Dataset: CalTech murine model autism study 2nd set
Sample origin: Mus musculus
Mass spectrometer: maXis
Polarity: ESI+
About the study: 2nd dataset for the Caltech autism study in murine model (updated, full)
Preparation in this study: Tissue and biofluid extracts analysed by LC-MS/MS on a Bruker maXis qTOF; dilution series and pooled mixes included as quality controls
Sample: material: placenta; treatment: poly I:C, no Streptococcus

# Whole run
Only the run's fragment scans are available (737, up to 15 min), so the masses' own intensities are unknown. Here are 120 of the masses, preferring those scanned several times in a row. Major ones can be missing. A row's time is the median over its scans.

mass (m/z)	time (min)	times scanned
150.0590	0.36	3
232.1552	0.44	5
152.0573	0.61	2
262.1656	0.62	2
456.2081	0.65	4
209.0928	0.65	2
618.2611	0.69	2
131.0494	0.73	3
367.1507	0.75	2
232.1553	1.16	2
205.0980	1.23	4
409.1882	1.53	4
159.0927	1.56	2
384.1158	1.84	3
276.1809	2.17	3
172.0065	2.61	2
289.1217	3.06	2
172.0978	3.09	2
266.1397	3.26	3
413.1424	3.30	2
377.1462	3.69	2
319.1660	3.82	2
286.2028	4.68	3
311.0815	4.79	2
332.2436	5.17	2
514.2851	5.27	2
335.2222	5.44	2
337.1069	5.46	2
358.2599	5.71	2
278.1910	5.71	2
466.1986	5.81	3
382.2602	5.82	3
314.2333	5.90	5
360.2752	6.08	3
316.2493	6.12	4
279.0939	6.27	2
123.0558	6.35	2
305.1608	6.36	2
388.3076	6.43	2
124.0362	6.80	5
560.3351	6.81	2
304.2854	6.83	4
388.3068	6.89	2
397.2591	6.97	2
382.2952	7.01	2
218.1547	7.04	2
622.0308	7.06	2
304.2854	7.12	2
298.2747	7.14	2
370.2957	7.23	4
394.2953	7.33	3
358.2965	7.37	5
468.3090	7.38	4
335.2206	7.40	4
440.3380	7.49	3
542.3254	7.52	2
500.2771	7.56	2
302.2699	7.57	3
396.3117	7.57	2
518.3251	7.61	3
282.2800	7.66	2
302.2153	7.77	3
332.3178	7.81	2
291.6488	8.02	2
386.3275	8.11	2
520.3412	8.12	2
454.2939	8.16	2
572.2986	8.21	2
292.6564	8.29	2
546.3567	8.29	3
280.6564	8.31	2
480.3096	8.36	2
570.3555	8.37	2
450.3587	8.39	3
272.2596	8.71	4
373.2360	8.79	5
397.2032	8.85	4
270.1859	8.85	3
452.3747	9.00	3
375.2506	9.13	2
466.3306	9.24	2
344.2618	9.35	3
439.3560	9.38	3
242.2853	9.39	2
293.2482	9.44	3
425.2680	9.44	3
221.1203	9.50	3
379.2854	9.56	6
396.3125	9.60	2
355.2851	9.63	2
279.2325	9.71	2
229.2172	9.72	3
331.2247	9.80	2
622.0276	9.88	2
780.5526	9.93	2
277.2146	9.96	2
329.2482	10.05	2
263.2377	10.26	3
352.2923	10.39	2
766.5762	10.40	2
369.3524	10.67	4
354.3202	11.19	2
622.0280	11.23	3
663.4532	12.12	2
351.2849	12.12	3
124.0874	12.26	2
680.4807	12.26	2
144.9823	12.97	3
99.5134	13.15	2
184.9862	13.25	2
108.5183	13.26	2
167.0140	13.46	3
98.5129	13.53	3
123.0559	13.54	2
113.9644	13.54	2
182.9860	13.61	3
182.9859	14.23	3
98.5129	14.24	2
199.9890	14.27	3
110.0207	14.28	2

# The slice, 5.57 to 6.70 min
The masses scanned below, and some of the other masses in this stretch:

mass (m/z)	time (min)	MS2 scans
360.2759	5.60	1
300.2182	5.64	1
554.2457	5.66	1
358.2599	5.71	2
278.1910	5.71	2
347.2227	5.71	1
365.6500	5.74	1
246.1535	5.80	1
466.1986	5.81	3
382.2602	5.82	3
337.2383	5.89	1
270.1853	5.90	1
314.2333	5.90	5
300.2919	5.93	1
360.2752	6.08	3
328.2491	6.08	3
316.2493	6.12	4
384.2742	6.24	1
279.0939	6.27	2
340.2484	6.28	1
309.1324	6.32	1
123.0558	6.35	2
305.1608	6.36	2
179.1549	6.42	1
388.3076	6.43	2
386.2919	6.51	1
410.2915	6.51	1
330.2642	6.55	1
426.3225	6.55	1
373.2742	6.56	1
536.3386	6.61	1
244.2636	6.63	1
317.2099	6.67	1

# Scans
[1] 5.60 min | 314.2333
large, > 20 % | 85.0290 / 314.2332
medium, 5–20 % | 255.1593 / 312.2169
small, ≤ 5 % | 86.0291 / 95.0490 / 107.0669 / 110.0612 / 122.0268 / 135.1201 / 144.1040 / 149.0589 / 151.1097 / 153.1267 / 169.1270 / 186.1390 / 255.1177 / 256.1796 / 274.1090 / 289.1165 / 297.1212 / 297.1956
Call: Level 3: CAR 10:1 | C17H31NO4 | [M+H]+.

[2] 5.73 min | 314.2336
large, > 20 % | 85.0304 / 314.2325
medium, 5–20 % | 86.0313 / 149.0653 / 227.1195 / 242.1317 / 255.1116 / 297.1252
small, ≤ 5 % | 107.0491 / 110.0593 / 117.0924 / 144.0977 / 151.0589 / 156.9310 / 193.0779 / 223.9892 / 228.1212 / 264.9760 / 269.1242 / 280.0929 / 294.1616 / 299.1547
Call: Ion formula probably C17H32NO4+. This scan alone may not settle the call.

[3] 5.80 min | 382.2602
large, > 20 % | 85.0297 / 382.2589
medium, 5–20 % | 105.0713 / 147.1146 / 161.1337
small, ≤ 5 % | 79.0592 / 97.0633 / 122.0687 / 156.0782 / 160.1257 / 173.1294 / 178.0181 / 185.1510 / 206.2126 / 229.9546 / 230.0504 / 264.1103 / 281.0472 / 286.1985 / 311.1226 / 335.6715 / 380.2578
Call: Ion formula probably C21H36NO5+.

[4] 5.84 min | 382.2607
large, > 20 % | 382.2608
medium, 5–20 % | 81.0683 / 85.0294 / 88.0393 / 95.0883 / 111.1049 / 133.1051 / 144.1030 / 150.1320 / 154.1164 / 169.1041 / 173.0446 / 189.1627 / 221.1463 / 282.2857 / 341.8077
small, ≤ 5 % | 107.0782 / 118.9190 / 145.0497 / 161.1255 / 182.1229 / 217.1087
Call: acylcarnitine; CAR 14:3;O; C21H35NO5; [M+H]+.

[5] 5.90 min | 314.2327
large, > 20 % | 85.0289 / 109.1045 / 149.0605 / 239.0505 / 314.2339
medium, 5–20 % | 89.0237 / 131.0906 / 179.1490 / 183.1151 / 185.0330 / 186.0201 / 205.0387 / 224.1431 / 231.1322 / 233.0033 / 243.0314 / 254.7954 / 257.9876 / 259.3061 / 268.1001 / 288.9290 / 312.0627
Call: Ion formula probably C17H32NO4+. This scan alone may not settle the call.

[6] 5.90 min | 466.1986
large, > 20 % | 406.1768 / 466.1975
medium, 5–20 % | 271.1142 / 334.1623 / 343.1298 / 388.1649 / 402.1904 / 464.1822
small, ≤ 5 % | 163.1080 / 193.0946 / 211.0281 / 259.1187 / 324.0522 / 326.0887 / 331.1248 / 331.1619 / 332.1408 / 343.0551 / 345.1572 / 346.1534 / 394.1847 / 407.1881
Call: Ion formula probably C25H28N3O6+. (p = 0.55).
Chance of each structure for C25H27N3O6 [M+H]+: Uroerythrin, C=CC1=C(C)C(=O)N=C1C=c1[nH]c(=Cc2[nH]c(O)c(C)c2CCC(=O)O)c(CCC(=O)O)c1C 0.32 | C=CC1=C(C)C(C=c2[nH]c(=Cc3[nH]c(O)c(C)c3CCC(=O)O)c(CCC(=O)O)c2C)=NC1=O 0.05 | C=CC1=C(C)C(=Cc2[nH]c(C=C3NC(=O)C(C)=C3CCC(=O)O)c(CCC(=O)O)c2C)NC1=O 0.03 | something else 0.60

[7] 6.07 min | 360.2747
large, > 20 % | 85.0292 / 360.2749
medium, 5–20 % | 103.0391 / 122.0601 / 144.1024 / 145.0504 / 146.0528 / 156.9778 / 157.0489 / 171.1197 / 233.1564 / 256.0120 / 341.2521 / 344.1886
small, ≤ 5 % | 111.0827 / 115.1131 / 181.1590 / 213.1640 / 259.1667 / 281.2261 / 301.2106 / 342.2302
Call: [M+H]+ of CAR 12:0;O, C19H37NO5 (rule-based lipid annotation).

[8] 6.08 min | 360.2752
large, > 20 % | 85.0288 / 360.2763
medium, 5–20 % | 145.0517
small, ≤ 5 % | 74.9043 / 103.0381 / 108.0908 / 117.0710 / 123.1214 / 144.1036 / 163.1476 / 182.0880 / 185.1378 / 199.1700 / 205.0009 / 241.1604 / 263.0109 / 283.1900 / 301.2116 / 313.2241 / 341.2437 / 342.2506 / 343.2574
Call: Lipid: CAR 12:0;O (C19H37NO5, [M+H]+).

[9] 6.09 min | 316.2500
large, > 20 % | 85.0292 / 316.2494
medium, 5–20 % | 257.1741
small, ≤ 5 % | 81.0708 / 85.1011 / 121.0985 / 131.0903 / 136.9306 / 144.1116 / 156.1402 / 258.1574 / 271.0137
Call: Ion formula C17H34NO4+; adduct and structure open. (p = 0.97) Likely class: Fatty Acyls. This scan alone may not settle the call.

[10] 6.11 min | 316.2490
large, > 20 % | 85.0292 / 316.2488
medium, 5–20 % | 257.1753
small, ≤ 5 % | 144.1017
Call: [M+H]+ of CAR 10:0, C17H33NO4 (rule-based lipid annotation).

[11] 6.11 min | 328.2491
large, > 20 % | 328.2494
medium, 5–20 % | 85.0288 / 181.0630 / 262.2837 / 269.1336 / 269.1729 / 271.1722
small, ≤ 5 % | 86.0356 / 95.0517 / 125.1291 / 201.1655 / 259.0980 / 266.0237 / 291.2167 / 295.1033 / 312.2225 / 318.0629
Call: Ion formula probably C18H34NO4+.

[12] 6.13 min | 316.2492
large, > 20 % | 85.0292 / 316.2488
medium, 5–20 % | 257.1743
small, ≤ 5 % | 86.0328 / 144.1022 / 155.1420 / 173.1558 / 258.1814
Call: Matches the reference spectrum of CAR 10:0: C17H33NO4, ion [M+H]+. (acylcarnitine)

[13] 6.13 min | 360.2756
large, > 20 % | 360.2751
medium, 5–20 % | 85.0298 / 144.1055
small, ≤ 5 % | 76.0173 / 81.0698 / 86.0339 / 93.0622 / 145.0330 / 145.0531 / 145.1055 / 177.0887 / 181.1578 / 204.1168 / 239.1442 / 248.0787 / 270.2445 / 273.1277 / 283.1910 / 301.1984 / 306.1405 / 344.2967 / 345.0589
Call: Ion formula probably C19H38NO5+.

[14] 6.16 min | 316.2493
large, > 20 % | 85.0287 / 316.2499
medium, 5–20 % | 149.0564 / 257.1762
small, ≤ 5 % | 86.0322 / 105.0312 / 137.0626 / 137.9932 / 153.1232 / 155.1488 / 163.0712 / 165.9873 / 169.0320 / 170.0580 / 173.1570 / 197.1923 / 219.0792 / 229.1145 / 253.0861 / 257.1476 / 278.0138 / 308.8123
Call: Ion formula C17H34NO4+; adduct and structure open. (p = 1.00) Likely class: Fatty Acyls.

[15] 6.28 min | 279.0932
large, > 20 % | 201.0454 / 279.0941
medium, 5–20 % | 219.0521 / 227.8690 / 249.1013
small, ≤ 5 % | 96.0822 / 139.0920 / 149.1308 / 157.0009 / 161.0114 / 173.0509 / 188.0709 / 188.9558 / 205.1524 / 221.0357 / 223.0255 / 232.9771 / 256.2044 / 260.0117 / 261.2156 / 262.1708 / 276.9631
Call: Ion formula C18H16OP+; adduct and structure open. This scan alone may not settle the call.

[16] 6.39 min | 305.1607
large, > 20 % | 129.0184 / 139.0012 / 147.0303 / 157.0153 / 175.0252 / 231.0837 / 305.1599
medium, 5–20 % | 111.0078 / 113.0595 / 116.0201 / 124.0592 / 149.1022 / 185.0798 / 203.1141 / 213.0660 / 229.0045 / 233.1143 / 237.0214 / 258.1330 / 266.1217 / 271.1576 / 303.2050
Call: Ion formula probably C14H25O7+. This scan alone may not settle the call.

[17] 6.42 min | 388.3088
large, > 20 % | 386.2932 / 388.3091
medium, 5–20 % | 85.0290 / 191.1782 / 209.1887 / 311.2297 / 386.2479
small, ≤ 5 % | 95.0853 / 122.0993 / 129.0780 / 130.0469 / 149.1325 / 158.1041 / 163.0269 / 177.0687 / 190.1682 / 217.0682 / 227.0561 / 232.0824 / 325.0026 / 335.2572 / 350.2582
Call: Fragments with one fitting formula: 85.0290 C4H5O2+. No formula scored well. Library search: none.

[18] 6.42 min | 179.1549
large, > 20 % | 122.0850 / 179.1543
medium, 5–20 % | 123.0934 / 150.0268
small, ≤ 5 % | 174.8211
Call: Mass differences fit C4H8 to 123.0934. C11H19N2+; most likely C11H18N2 as [M+H]+. No structure assigned.

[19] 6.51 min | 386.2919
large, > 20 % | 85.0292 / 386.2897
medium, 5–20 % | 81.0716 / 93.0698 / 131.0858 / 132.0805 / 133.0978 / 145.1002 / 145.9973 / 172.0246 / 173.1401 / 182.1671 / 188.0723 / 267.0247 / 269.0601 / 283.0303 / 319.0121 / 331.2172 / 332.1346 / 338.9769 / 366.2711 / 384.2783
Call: acylcarnitine; CAR 14:1;O; C21H39NO5; [M+H]+. The places of the oxygens and of any double bond are not determined.

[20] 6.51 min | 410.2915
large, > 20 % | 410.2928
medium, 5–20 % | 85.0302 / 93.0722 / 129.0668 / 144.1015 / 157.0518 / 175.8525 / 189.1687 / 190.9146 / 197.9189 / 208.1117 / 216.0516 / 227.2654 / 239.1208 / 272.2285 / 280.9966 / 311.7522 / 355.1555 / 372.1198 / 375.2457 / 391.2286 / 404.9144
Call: CAR 16:3;O, C23H39NO5, [M+H]+; acylcarnitine by its class-specific fragments.

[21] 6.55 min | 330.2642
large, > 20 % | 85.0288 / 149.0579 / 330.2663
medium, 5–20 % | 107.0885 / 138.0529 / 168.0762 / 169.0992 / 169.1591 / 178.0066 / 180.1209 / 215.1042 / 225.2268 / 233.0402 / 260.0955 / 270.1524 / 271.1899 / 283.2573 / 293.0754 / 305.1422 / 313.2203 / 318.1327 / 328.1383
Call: [M+H]+ of CAR 11:0, C18H35NO4 (rule-based lipid annotation). Branching and the place of the chain on the backbone are not determined.

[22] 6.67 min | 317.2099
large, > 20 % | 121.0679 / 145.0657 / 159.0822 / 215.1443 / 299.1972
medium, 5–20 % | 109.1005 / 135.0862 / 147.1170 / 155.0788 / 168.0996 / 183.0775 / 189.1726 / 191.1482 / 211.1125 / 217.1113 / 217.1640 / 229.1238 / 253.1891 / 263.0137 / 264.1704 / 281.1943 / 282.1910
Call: Fragments with one fitting formula: 147.1170 C11H15+. No formula scored well. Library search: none.

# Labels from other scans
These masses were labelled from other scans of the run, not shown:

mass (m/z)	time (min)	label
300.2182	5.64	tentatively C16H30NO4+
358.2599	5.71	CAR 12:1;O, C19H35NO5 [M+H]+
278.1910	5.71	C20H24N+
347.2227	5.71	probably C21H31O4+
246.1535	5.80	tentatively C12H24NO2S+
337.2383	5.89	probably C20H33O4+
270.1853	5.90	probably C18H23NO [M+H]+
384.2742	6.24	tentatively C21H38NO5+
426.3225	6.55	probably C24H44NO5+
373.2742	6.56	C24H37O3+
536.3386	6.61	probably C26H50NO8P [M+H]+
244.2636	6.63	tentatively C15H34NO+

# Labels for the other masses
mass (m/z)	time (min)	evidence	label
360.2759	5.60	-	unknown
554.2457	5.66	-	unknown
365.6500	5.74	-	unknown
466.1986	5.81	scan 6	tentatively C25H28N3O6+
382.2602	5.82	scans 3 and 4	CAR 14:3;O, C21H35NO5 [M+H]+
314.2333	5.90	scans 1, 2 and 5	CAR 10:1, C17H31NO4 [M+H]+
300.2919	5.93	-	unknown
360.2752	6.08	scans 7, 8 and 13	CAR 12:0;O, C19H37NO5 [M+H]+
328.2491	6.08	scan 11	tentatively C18H34NO4+
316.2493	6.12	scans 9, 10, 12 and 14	CAR 10:0, C17H33NO4 [M+H]+
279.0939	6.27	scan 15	probably C18H16OP+
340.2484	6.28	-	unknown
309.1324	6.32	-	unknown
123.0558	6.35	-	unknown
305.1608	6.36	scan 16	tentatively C14H25O7+
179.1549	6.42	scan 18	probably C11H18N2 [M+H]+
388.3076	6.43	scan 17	unknown
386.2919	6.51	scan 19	CAR 14:1;O, C21H39NO5 [M+H]+
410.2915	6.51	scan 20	CAR 16:3;O, C23H39NO5 [M+H]+
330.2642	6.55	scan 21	CAR 11:0, C18H35NO4 [M+H]+
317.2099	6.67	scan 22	unknown